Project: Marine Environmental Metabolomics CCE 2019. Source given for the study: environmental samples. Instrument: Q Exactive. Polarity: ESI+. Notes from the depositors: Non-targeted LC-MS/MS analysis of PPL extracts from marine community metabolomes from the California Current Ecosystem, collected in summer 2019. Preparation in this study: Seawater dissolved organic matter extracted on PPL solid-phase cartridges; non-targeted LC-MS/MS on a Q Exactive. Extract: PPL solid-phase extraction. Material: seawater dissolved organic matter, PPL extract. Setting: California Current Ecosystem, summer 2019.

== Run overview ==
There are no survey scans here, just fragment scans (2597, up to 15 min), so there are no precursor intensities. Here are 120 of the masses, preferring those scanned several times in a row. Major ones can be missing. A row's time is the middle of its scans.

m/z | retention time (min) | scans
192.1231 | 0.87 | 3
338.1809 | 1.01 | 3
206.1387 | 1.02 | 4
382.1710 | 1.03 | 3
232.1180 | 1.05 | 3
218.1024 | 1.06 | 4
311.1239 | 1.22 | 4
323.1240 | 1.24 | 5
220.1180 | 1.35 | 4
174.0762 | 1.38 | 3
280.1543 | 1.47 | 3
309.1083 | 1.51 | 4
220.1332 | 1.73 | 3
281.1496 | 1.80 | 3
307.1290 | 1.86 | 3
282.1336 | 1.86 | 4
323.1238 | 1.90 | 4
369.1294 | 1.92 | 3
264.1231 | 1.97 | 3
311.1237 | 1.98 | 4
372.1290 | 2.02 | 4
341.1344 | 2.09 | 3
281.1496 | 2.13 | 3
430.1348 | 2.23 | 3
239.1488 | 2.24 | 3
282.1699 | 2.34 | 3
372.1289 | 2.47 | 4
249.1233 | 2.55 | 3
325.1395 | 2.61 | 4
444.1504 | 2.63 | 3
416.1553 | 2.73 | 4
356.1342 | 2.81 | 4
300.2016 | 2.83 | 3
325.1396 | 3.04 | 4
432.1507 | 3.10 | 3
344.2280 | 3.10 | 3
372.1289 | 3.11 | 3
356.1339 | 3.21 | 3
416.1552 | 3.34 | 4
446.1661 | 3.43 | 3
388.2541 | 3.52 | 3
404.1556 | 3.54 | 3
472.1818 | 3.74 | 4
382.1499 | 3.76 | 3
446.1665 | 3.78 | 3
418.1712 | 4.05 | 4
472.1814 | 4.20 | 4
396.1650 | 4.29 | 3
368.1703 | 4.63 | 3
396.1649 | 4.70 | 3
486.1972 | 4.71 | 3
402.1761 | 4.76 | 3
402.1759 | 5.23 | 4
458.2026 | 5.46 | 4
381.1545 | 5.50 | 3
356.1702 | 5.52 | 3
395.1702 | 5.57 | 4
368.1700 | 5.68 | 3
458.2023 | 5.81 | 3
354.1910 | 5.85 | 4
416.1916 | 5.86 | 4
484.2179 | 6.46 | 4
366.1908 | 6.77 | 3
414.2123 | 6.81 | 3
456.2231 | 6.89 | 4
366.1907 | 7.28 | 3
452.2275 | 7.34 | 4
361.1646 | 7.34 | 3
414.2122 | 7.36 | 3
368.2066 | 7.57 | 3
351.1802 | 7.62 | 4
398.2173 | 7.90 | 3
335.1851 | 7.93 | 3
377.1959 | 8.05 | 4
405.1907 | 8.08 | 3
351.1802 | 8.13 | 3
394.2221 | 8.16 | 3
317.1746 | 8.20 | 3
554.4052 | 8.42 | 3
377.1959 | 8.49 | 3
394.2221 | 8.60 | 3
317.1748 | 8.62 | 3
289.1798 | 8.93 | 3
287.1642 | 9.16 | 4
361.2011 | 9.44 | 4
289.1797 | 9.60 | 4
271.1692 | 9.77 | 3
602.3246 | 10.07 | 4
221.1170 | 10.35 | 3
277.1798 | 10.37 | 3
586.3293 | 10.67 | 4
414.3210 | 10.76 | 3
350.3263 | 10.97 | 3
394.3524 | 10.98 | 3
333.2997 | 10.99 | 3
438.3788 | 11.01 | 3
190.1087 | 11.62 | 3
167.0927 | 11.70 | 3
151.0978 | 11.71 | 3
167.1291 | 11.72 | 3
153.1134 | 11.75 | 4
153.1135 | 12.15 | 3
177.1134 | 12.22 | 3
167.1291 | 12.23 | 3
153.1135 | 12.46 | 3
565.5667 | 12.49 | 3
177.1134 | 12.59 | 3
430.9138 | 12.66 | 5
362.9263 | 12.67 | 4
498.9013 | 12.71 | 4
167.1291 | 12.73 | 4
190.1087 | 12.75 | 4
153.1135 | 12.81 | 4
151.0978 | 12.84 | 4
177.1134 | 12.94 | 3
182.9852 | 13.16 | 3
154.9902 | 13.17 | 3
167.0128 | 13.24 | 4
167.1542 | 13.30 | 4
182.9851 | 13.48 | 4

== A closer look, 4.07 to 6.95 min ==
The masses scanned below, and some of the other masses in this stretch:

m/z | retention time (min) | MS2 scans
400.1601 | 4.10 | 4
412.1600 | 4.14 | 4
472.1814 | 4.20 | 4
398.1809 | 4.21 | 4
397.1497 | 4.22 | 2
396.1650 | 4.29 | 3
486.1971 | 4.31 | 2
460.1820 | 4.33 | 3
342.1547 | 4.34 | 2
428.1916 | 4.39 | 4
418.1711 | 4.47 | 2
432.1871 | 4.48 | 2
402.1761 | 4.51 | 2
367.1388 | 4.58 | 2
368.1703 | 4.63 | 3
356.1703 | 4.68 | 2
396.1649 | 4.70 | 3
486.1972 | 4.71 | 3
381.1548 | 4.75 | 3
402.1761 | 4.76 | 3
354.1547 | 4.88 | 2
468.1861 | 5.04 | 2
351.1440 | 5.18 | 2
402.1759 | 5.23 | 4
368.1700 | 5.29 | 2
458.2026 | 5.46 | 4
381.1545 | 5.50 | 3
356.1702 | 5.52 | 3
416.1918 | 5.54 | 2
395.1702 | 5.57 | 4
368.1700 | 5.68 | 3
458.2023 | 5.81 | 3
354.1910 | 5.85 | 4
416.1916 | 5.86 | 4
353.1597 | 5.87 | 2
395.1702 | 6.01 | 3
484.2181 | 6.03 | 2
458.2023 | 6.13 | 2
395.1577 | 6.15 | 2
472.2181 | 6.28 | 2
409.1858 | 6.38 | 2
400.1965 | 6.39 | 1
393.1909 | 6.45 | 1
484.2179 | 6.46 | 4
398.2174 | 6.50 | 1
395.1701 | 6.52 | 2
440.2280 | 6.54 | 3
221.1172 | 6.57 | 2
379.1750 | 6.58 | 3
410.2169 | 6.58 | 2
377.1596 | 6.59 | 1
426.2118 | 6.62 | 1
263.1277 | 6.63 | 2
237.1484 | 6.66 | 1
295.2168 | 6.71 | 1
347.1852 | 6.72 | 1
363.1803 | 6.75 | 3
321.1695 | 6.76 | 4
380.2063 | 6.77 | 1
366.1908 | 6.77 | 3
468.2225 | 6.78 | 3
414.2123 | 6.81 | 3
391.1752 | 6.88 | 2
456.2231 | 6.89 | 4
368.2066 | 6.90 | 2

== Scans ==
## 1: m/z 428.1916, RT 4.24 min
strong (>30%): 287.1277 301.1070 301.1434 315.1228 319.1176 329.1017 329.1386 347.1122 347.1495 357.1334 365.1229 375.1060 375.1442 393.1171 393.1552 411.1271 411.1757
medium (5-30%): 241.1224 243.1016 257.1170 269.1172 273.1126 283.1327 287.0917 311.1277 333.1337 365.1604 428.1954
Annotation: Likely formula C20H26O9 ([M+NH4]+, ion C20H30NO9+). Estimated probability 0.97.

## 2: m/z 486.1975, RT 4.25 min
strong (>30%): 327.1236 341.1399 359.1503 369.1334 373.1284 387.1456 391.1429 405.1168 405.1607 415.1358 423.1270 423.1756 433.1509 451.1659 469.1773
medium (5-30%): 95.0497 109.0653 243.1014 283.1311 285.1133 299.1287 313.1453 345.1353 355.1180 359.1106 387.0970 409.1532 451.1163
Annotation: Fragment formulas: 433.1509 C22H25O9+, 387.1456 C21H23O7+. The ion is C22H32NO11+. Estimated probability 0.98.

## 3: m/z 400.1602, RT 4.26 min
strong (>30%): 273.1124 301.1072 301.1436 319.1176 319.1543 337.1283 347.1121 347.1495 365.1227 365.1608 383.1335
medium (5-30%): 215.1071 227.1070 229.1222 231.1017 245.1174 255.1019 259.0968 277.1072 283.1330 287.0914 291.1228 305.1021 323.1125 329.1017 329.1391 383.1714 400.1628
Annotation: Likely formula C18H22O9 ([M+NH4]+, ion C18H26NO9+). Estimated probability 0.98.

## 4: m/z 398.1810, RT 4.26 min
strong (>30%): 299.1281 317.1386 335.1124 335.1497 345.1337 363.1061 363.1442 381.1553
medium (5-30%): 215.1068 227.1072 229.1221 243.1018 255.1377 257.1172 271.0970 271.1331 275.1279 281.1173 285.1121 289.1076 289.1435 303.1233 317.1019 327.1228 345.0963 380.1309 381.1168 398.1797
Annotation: Fragments: 381.1553 C19H25O8+, 363.1442 C19H23O7+, 345.1337 C19H21O6+, 335.1497 C18H23O6+, 317.1386 C18H21O5+, 299.1281 C18H19O4+. Likely formula C19H24O8 ([M+NH4]+, ion C19H28NO8+). Estimated probability 0.99.

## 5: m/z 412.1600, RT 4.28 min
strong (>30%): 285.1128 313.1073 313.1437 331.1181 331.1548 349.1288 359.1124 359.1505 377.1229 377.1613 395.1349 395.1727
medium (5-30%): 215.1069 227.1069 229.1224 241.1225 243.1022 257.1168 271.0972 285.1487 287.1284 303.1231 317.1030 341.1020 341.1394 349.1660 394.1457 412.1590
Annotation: Likely formula C19H22O9 ([M+NH4]+, ion C19H26NO9+). Estimated probability 0.91.

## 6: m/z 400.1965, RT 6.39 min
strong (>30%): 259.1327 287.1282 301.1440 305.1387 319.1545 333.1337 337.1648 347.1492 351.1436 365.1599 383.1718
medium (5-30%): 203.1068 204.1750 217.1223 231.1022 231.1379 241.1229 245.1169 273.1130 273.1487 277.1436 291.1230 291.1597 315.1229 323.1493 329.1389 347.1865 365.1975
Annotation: Likely formula C19H26O8 ([M+NH4]+, ion C19H30NO8+). Estimated probability 0.98.

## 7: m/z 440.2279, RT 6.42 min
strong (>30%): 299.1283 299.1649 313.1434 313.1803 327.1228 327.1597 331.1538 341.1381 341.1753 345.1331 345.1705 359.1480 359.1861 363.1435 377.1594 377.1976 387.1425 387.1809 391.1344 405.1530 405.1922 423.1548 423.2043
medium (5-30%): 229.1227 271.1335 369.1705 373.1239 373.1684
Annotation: Peaks explained: 405.1922 C22H29O7+, 387.1809 C22H27O6+, 359.1861 C21H27O5+. Likely formula C22H30O8 ([M+NH4]+, ion C22H34NO8+). Estimated probability 0.94.

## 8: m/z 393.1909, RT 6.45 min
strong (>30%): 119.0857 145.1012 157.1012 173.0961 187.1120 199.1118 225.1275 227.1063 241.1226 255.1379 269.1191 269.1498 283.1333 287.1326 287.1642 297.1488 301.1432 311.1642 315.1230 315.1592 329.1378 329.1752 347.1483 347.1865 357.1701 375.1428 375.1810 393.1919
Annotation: Fragment formulas: 375.1810 C21H27O6+, 357.1701 C21H25O5+. The ion is C21H29O7+. Estimated probability 1.00.

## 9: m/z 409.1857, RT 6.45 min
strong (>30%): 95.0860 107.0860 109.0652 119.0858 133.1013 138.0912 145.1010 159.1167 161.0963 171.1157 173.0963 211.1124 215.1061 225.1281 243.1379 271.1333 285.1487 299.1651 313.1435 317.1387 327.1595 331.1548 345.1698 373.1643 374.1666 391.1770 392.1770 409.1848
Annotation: Assigned ions: 391.1770 C21H27O7+, 373.1643 C21H25O6+, 345.1698 C20H25O5+, 327.1595 C20H23O4+, 313.1435 C19H21O4+, 285.1487 C18H21O3+. Likely formula C21H28O8 ([M+H]+, ion C21H29O8+). Estimated probability 0.94.

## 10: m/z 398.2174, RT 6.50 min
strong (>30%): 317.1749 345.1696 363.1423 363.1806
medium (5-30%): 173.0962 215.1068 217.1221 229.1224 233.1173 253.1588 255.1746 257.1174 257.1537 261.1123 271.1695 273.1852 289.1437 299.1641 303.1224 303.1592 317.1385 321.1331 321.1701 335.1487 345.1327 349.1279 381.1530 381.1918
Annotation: Likely formula C20H28O7 ([M+NH4]+, ion C20H32NO7+). Estimated probability 0.99.

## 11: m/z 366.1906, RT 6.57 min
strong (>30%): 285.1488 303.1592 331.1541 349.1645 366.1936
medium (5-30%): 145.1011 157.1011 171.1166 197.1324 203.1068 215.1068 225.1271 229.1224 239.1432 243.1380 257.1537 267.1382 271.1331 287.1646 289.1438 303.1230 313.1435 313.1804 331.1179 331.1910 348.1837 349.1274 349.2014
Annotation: The ion is C19H28NO6+. Estimated probability 1.00.

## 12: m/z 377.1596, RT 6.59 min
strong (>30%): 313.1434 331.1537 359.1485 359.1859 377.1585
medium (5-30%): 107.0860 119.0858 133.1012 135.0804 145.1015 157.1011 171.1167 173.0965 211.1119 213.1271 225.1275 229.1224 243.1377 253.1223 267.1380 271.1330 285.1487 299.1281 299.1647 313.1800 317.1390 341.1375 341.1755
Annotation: Peaks explained: 359.1485 C20H23O6+, 331.1537 C19H23O5+, 313.1434 C19H21O4+. The ion is C20H25O7+. Estimated probability 1.00.

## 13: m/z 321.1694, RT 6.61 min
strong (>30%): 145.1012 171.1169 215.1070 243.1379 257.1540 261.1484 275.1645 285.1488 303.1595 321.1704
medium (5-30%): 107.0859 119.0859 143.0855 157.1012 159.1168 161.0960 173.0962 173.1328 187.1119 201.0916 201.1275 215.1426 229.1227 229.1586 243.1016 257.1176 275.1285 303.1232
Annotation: Peaks explained: 303.1595 C18H23O4+, 257.1540 C17H21O2+. The ion is C18H25O5+. Estimated probability 1.00.

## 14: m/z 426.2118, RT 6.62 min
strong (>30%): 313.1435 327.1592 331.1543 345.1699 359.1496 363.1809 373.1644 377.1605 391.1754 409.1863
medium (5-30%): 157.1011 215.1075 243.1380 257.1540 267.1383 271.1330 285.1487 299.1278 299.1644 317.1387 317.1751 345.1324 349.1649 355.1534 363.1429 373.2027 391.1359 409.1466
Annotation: Assigned product ions: 391.1754 C21H27O7+, 345.1699 C20H25O5+. Likely formula C21H28O8 ([M+NH4]+, ion C21H32NO8+). Estimated probability 0.96.

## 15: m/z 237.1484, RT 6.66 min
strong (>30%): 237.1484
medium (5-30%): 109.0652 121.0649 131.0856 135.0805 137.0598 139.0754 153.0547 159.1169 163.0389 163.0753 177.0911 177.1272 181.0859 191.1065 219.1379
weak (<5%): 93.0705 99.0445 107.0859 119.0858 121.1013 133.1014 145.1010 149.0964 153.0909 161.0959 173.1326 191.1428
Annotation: Likely formula C14H20O3 ([M+H]+, ion C14H21O3+). Estimated probability 0.89.

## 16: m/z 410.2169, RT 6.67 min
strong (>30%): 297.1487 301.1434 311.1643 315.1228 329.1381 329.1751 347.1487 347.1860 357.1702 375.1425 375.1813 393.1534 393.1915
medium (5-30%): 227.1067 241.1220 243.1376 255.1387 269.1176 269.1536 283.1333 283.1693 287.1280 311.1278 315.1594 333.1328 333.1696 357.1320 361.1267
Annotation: Likely formula C21H28O7 ([M+NH4]+, ion C21H32NO7+). Estimated probability 0.97.

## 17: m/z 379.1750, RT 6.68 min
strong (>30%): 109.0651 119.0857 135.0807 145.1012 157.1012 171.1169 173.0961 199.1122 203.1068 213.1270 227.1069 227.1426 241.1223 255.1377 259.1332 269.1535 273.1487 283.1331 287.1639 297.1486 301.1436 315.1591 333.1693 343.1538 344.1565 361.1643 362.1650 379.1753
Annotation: The ion is C20H27O7+. Estimated probability 1.00.

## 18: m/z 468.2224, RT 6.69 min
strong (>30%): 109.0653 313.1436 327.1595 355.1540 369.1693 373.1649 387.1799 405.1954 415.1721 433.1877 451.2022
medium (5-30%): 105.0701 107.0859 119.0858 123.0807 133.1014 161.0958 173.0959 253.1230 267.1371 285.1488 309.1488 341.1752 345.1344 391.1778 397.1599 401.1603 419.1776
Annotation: Likely formula C23H30O9 ([M+NH4]+, ion C23H34NO9+). Estimated probability 0.95.

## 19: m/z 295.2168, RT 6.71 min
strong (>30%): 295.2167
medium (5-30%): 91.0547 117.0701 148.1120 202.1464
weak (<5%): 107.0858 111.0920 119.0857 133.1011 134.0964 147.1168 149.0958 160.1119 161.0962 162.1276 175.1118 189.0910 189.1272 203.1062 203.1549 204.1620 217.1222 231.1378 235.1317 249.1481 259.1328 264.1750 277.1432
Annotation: The ion is C20H27N2+. Estimated probability 1.00.

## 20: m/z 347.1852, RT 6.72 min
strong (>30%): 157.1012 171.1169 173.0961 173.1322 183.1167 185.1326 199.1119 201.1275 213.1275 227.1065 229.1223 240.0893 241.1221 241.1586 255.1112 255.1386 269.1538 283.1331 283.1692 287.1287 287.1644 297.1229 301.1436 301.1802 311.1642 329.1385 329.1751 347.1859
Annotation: The ion is C20H27O5+. Estimated probability 1.00.

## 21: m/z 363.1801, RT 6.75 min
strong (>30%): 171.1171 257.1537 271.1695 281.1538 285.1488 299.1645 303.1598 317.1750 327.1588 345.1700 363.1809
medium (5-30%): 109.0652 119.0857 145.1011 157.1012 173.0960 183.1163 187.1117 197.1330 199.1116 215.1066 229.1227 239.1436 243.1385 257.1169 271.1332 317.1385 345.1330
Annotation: The ion is C20H27O6+. Estimated probability 1.00.

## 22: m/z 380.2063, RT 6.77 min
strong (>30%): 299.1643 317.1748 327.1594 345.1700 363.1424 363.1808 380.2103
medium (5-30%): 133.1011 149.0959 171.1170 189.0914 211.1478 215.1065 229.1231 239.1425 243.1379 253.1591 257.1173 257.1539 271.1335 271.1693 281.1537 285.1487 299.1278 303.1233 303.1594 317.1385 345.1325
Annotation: The ion is C20H30NO6+. Estimated probability 1.00.

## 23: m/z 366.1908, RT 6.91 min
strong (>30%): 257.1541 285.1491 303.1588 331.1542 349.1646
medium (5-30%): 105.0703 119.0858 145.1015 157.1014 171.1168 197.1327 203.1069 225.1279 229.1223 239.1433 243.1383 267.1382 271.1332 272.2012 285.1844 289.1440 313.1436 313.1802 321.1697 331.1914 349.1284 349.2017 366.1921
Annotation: Likely formula C19H24O6 ([M+NH4]+, ion C19H28NO6+). Estimated probability 0.98.

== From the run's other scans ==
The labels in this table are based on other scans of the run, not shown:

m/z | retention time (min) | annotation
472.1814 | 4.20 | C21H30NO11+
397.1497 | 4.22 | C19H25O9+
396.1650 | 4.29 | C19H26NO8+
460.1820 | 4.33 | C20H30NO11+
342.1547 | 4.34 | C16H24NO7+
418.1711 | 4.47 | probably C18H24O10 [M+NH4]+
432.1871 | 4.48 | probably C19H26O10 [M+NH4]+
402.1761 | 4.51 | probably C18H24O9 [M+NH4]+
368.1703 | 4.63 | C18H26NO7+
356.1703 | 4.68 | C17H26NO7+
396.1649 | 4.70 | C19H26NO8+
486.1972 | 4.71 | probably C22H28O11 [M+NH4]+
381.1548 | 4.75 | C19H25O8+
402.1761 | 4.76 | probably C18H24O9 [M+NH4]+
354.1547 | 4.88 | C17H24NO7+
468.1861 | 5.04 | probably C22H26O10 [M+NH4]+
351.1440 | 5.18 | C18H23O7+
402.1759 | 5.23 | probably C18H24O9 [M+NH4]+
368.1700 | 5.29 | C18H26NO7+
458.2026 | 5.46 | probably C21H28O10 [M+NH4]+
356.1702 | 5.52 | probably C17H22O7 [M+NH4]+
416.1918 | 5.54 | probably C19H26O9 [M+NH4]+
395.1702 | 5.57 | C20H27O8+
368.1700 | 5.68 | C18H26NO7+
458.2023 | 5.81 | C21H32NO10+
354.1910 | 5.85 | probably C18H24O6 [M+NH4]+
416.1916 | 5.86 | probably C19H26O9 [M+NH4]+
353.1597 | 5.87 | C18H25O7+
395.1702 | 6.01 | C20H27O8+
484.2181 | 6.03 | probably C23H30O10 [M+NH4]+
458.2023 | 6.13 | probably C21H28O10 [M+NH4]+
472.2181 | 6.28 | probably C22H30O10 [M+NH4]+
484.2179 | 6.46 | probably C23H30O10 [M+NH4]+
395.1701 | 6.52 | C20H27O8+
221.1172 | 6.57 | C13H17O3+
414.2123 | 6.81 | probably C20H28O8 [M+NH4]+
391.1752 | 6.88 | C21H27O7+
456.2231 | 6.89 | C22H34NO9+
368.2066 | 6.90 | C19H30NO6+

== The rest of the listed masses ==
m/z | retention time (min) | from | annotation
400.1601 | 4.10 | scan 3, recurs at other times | probably C18H22O9 [M+NH4]+ (perhaps background, or a peak's tail)
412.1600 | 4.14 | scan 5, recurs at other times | probably C19H22O9 [M+NH4]+ (perhaps background, or a peak's tail)
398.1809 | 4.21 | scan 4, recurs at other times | probably C19H24O8 [M+NH4]+ (perhaps background, or a peak's tail)
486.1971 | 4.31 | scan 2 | C22H32NO11+
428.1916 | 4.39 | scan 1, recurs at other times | probably C20H26O9 [M+NH4]+ (perhaps background, or a peak's tail)
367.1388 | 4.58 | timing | probably [M+H-H2O]+ of the molecule that gives 402.1761 (C18H24O9)
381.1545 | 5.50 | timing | probably [M+H-H2O]+ of the molecule that gives 416.1918 (C19H26O9)
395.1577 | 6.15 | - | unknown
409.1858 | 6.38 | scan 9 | probably C21H28O8 [M+H]+
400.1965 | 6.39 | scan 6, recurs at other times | probably C19H26O8 [M+NH4]+ (perhaps background, or a peak's tail)
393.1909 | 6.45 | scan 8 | C21H29O7+
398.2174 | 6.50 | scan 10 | probably C20H28O7 [M+NH4]+
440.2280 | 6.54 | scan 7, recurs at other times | probably C22H30O8 [M+NH4]+ (perhaps background, or a peak's tail)
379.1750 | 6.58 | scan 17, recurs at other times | C20H27O7+ (perhaps background, or a peak's tail)
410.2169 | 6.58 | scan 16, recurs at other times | probably C21H28O7 [M+NH4]+ (perhaps background, or a peak's tail)
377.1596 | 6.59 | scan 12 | C20H25O7+
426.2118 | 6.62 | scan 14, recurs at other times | probably C21H28O8 [M+NH4]+ (perhaps background, or a peak's tail)
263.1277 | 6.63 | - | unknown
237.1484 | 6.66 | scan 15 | probably C14H20O3 [M+H]+
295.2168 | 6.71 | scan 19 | C20H27N2+
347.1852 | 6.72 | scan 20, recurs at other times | C20H27O5+ (perhaps background, or a peak's tail)
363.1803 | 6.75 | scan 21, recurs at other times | C20H27O6+ (perhaps background, or a peak's tail)
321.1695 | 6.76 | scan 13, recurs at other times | C18H25O5+ (perhaps background, or a peak's tail)
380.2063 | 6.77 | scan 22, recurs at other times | C20H30NO6+ (perhaps background, or a peak's tail)
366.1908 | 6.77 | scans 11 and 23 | probably C19H24O6 [M+NH4]+
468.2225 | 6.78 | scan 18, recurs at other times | probably C23H30O9 [M+NH4]+ (perhaps background, or a peak's tail)

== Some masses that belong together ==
- At 4.51 min, 2 masses probably come from one molecule, C18H24O9: 402.1761 [M+NH4]+ and 367.1388 [M+H-H2O]+.
- At 5.54 min, 2 masses probably come from one molecule, C19H26O9: 416.1918 [M+NH4]+ and 381.1545 [M+H-H2O]+.